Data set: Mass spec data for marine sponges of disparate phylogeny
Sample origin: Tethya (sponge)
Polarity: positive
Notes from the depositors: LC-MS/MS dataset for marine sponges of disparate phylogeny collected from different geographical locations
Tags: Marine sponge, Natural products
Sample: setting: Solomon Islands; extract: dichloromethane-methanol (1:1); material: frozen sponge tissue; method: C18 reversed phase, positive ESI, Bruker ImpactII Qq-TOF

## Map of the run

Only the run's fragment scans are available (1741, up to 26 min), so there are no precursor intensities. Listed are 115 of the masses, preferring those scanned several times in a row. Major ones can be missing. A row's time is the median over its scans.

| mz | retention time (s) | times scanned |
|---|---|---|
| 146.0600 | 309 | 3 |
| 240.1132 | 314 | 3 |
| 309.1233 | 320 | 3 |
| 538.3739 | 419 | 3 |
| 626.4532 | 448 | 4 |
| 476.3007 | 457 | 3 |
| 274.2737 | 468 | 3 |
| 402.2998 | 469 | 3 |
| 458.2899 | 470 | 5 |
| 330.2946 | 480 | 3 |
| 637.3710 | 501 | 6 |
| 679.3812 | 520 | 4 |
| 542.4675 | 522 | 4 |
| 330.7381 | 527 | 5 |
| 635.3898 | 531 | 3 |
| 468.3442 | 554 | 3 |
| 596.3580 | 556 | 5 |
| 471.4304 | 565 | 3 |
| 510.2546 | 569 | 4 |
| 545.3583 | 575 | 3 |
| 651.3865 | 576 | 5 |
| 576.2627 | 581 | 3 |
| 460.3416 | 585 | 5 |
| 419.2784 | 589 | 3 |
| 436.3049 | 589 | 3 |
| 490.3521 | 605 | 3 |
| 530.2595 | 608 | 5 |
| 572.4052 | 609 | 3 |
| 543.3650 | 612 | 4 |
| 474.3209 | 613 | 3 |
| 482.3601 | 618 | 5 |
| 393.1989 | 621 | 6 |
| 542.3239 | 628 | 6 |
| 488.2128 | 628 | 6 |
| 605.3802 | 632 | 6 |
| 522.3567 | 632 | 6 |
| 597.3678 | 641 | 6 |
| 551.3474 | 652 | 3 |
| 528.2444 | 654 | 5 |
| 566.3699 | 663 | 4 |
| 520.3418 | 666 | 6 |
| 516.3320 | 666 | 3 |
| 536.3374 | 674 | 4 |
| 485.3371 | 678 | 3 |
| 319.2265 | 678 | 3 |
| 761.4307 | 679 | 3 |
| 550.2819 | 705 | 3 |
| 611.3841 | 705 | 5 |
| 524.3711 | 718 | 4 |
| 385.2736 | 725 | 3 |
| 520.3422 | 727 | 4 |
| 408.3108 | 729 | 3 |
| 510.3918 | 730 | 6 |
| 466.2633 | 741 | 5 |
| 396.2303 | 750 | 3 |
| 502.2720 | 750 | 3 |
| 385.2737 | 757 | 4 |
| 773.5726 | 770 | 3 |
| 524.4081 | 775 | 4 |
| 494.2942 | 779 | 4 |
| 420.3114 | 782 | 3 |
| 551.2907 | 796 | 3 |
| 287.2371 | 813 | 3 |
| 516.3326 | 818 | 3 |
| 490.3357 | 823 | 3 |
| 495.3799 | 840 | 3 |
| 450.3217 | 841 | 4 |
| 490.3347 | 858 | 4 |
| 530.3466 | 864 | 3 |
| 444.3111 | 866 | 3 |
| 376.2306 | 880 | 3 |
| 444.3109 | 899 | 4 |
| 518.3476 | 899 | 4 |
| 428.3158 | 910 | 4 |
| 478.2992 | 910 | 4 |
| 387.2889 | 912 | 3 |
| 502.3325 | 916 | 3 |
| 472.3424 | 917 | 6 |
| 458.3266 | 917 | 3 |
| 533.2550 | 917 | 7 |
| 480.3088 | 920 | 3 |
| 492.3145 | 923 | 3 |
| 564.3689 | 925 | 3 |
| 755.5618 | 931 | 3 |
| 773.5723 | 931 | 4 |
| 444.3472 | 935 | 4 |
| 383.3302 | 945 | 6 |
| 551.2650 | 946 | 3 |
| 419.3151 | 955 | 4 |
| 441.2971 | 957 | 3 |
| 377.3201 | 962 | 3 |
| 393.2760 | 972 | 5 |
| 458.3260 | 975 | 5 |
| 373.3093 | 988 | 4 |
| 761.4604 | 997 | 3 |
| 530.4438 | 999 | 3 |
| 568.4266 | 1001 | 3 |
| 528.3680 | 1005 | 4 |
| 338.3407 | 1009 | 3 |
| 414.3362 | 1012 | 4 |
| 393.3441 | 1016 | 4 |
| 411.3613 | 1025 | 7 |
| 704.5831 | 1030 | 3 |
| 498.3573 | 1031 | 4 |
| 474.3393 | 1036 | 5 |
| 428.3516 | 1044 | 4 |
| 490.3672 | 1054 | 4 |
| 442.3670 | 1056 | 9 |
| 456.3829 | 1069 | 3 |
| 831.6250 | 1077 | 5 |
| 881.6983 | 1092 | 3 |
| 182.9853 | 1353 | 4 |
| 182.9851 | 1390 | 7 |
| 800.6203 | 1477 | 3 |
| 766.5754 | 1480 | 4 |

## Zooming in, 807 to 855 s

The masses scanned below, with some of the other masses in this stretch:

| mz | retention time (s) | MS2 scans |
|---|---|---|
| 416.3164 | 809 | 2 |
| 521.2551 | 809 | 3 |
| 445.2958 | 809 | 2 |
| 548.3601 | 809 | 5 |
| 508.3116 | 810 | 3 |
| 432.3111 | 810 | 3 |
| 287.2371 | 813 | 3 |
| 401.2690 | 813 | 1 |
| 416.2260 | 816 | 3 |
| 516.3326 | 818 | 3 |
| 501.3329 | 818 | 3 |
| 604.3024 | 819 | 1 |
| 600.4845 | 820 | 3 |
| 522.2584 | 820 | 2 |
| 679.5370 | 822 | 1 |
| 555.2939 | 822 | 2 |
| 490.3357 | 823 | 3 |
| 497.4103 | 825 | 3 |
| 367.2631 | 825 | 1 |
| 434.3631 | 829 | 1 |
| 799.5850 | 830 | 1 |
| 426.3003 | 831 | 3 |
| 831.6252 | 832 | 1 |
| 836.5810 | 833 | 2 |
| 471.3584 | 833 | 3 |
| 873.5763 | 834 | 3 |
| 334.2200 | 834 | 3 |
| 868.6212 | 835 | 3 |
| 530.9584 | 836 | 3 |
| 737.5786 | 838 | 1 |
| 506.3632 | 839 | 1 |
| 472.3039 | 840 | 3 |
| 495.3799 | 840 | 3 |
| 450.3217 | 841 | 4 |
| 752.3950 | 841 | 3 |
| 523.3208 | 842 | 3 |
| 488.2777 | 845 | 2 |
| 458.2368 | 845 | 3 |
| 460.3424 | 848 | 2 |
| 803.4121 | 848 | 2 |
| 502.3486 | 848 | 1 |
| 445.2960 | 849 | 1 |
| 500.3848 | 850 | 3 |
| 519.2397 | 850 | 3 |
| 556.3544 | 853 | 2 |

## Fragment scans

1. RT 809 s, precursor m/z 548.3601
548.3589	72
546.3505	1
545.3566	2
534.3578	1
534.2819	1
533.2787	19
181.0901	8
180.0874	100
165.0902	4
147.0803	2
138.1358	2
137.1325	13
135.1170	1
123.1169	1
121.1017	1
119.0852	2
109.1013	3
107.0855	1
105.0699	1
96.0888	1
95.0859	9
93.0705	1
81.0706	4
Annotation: By mass alone: 95.0859 C7H11+. Tentative formulas, best first: C28H54NO7S+, score 0.17.

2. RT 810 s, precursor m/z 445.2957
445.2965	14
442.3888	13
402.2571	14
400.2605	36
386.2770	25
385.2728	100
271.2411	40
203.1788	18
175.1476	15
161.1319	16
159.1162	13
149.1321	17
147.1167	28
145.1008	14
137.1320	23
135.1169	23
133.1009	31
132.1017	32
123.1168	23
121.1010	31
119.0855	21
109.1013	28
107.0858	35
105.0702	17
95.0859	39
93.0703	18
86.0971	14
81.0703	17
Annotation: Neutral losses: C2H4O2 to 385.2728. By mass alone: 147.1167 C11H15+, 133.1009 C10H13+, 109.1013 C8H13+, 107.0858 C8H11+, 95.0859 C7H11+.

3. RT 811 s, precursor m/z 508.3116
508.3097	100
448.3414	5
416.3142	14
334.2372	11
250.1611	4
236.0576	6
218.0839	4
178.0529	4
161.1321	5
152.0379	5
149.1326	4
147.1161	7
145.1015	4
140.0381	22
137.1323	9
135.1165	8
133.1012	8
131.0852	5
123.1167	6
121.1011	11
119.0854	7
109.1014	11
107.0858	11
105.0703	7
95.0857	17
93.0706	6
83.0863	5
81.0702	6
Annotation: By mass alone: 133.1012 C10H13+, 119.0854 C9H11+, 109.1014 C8H13+, 107.0858 C8H11+, 95.0857 C7H11+. Tentative formulas, best first: C28H46NO5S+, score 0.19. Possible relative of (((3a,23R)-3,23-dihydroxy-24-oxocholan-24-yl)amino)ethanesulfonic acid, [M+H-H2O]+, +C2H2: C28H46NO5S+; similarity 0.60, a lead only.

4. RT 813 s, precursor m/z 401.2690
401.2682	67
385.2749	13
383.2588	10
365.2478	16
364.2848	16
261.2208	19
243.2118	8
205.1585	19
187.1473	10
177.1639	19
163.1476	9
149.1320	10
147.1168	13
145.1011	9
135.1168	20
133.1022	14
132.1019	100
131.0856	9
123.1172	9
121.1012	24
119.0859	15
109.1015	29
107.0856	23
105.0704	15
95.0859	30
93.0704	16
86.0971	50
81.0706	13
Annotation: Neutral losses: H2O to 383.2588, 2 H2O to 365.2478. By mass alone: 109.1015 C8H13+, 107.0856 C8H11+, 95.0859 C7H11+, 93.0704 C7H9+, 86.0971 C5H12N+.

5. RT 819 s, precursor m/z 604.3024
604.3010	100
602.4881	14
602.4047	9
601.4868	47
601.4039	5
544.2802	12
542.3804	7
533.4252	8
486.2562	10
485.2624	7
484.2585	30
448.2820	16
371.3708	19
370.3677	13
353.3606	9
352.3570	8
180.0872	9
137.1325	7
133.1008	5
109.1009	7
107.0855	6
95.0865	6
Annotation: Neutral losses: C2H4O2 to 544.2802. By mass alone: 133.1008 C10H13+, 109.1009 C8H13+, 107.0855 C8H11+, 95.0865 C7H11+.

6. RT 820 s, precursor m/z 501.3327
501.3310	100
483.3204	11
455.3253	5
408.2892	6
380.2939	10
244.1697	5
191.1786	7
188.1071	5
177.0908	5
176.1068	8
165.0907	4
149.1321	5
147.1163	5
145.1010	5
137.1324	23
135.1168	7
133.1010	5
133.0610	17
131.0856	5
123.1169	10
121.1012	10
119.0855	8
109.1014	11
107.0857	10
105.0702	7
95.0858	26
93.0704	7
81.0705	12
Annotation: Neutral losses: H2O to 483.3204, CH2O2 to 455.3253. Ion C29H45N2O5+, likely [M+H]+ of C29H44N2O5; structure open. (p = 0.84)

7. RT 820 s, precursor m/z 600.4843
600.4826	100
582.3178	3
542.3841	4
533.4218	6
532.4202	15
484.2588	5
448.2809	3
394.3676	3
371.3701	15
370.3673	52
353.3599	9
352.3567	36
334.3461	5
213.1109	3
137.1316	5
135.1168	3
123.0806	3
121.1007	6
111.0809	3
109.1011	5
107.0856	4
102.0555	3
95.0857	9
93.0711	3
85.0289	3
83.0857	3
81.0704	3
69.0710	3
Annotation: Neutral losses: C5H8 to 532.4202. By mass alone: 109.1011 C8H13+, 107.0856 C8H11+, 95.0857 C7H11+, 93.0711 C7H9+, 81.0704 C6H9+. Tentative formulas, best first: C34H66NO7+, score 0.49.

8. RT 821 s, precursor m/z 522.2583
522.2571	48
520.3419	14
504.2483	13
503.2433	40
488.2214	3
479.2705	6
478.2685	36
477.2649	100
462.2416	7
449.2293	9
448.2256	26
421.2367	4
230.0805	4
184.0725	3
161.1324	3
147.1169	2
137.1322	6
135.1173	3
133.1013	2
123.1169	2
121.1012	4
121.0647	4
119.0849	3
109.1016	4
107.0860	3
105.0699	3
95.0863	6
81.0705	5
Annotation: Ion formula probably C29H41KNO5+. Another ion of the same compound would help confirm this. (p = 0.51)

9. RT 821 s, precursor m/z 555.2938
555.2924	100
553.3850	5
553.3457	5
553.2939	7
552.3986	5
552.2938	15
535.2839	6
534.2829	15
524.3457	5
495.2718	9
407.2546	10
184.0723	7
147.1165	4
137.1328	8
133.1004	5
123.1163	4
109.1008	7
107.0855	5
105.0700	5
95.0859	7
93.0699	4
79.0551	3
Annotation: Neutral losses: C2H4O2 to 495.2718. By mass alone: 147.1165 C11H15+, 109.1008 C8H13+, 107.0855 C8H11+, 105.0700 C8H9+, 95.0859 C7H11+.

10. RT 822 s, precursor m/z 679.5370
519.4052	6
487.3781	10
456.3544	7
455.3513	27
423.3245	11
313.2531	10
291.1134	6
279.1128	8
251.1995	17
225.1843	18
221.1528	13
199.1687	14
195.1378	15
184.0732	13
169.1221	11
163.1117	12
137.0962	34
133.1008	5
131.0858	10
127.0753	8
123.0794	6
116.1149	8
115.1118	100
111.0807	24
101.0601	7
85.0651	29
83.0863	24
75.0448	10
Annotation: Ion C37H75O10+, likely [M+H]+ of C37H74O10; structure open. (p = 0.77).
Candidates for C37H74O10 [M+H]+, with the chance of each:
4,6,8,10,12,14,16,18,20,22-decamethoxyheptacos-1-ene, C=CCC(CC(CC(CC(CC(CC(CC(CC(CC(CC(CCCCC)OC)OC)OC)OC)OC)OC)OC)OC)OC)OC (0.44)
not listed (0.56)

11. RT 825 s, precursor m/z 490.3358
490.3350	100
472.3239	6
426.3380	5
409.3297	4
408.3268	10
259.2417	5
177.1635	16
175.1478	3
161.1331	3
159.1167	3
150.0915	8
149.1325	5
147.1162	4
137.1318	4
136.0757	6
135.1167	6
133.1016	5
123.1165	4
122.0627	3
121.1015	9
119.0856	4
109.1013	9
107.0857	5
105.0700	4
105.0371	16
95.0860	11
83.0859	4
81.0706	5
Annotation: Neutral losses: H2O to 472.3239. Ion formula probably C29H48NO3S+. (p = 0.83)

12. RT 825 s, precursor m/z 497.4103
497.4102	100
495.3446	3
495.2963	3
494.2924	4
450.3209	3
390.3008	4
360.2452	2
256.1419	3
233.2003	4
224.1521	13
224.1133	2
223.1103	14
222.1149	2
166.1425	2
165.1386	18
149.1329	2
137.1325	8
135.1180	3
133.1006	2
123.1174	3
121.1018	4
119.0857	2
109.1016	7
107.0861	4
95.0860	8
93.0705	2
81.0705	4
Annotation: By mass alone: 165.1386 C10H17N2+, 109.1016 C8H13+, 107.0861 C8H11+, 95.0860 C7H11+, 81.0705 C6H9+. Tentative formulas, best first: C32H53N2O2+, score 0.51. The first would be C32H52N2O2 as [M+H]+.

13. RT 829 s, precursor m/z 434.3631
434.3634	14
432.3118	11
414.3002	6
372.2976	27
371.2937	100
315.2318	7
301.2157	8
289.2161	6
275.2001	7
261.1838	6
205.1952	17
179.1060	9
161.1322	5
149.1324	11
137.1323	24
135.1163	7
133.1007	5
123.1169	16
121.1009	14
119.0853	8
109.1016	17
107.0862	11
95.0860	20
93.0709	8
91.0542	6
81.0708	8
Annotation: Ion C27H48NO3+, likely [M+NH4]+ of C27H44O3; structure open. (p = 0.84)

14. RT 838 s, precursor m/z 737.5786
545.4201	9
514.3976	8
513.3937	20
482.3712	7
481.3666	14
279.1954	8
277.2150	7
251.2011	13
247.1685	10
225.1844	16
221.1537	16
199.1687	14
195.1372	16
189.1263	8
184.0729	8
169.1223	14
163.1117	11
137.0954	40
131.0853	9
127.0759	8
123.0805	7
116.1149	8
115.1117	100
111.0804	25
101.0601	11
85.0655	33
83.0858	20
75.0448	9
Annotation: By mass alone: 131.0853 C10H11+, 127.0759 C7H11O2+, 85.0655 C5H9O+, 83.0858 C6H11+, 75.0448 C3H7O2+. Tentative formulas, best first: C39H82N2O8P+, score 0.10.

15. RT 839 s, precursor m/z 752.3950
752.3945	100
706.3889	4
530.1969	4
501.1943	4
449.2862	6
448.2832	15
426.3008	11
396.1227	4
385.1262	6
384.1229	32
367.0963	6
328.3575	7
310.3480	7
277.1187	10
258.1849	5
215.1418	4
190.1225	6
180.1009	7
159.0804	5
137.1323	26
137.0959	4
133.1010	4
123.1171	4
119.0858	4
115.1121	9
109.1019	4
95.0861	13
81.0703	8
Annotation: Neutral losses: CH2O2 to 706.3889. By mass alone: 133.1010 C10H13+, 119.0858 C9H11+, 109.1019 C8H13+, 95.0861 C7H11+, 81.0703 C6H9+. Tentative formulas, best first: C37H58N3O13+, score 0.12.

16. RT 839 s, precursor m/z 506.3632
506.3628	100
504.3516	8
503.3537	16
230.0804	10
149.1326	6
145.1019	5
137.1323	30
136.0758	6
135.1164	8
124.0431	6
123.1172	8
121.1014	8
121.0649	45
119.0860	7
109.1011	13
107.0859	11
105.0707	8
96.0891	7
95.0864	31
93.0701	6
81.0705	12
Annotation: Ion formula probably C33H48NO3+. (p = 0.80)

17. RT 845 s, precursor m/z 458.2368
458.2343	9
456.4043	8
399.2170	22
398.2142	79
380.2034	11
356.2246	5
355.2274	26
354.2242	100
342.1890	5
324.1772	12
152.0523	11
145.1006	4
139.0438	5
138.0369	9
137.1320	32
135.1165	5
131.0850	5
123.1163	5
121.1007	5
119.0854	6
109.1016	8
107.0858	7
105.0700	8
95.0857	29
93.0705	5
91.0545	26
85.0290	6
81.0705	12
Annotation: Neutral losses: C2H4O2 to 398.2142. Ion formula probably C26H36NO4S+. (p = 0.56)

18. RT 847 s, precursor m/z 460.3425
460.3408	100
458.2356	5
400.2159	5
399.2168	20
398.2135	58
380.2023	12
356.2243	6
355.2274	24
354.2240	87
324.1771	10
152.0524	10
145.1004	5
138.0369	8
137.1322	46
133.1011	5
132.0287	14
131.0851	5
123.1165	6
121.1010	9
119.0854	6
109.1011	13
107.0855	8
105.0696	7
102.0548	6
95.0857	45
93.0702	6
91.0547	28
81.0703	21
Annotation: Ion formula probably C28H46NO4+. This scan alone may not settle the call.

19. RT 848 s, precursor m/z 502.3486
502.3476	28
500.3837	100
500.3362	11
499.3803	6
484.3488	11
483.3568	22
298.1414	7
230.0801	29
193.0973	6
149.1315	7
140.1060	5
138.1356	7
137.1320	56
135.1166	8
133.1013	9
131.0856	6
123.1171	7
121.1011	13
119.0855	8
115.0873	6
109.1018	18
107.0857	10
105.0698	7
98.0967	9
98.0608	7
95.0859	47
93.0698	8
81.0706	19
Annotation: By mass alone: 109.1018 C8H13+, 107.0857 C8H11+, 98.0967 C6H12N+, 95.0859 C7H11+, 81.0706 C6H9+.

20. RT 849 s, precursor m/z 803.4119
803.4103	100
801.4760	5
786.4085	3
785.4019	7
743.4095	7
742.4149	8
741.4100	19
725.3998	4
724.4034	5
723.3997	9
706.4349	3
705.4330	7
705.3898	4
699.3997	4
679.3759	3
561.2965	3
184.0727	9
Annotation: Neutral losses: H2O to 785.4019, H3PO4 to 705.4330.

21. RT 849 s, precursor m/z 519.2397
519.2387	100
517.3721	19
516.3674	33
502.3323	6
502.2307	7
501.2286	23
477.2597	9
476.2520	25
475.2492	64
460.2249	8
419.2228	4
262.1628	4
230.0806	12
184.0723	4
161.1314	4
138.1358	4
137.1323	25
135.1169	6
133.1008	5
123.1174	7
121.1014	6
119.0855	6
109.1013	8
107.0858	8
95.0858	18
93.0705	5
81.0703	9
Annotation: Neutral losses: H2O to 501.2286, CO2 to 475.2492. By mass alone: 119.0855 C9H11+, 109.1013 C8H13+, 107.0858 C8H11+, 95.0858 C7H11+, 81.0703 C6H9+.

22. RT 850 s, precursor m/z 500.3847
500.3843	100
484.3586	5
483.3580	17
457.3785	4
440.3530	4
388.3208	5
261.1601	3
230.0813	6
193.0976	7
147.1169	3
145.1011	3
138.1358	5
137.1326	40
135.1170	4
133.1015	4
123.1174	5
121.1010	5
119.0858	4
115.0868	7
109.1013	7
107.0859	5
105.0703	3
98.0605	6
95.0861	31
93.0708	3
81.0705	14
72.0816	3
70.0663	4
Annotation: Neutral losses: NH3 to 483.3580, HNCO to 457.3785. Ion C30H50N3O3+, likely [M+H]+ of C30H49N3O3; structure open. (p = 0.84)

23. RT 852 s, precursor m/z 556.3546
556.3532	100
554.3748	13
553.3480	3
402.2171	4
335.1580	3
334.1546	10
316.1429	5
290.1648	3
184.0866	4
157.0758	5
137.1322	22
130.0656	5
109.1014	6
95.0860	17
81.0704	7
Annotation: By mass alone: 130.0656 C9H8N+, 109.1014 C8H13+, 95.0860 C7H11+, 81.0704 C6H9+.

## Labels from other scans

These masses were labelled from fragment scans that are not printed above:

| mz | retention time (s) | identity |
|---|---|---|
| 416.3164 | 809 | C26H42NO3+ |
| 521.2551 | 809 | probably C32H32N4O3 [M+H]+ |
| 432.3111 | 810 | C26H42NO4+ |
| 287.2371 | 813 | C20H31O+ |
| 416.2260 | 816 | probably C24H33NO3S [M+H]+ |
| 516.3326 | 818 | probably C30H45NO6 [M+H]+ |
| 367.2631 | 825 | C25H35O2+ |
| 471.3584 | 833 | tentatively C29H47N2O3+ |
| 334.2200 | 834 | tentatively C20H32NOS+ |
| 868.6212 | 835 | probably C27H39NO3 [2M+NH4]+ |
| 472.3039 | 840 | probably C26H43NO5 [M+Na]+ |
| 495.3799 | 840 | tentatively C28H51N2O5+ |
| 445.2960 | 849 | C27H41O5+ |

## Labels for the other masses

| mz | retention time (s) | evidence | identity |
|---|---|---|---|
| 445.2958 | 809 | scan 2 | unassigned |
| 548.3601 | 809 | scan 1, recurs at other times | unassigned (perhaps background, or a peak's tail) |
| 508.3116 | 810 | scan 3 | unassigned |
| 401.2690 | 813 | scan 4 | unassigned |
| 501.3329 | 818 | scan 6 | probably C29H44N2O5 [M+H]+ |
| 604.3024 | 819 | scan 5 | unassigned |
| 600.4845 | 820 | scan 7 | unassigned |
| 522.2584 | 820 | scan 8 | tentatively C29H41KNO5+ |
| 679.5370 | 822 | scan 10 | probably C37H74O10 [M+H]+ |
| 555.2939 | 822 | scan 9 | unassigned |
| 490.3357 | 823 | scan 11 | tentatively C29H48NO3S+ |
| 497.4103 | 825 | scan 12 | unassigned |
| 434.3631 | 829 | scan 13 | probably C27H44O3 [M+NH4]+ |
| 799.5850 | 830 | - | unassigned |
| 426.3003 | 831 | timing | probably [M+H]+ of the molecule that gives 868.6212 (C27H39NO3) |
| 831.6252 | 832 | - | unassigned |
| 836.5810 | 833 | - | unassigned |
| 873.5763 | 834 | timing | probably [2M+Na]+ of the molecule that gives 868.6212 (C27H39NO3) |
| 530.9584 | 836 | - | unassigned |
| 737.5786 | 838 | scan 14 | unassigned |
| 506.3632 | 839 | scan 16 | tentatively C33H48NO3+ |
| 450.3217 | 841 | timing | probably [M+H]+ of the molecule that gives 472.3039 (C26H43NO5) |
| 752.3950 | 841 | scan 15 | unassigned |
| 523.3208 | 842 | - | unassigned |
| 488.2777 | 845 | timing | probably [M+K]+ of the molecule that gives 472.3039 (C26H43NO5) |
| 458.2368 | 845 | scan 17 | tentatively C26H36NO4S+ |
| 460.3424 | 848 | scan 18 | tentatively C28H46NO4+ |
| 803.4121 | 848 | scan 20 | unassigned |
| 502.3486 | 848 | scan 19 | unassigned |
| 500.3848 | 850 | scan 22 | probably C30H49N3O3 [M+H]+ |
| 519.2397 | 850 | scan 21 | unassigned |
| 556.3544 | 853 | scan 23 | unassigned |

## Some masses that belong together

- At 835 s, 3 masses probably come from one molecule, C27H39NO3: 868.6212 [2M+NH4]+, 426.3003 [M+H]+ and 873.5763 [2M+Na]+.
- At 840 s, 3 masses probably come from one molecule, C26H43NO5: 472.3039 [M+Na]+, 450.3217 [M+H]+ and 488.2777 [M+K]+.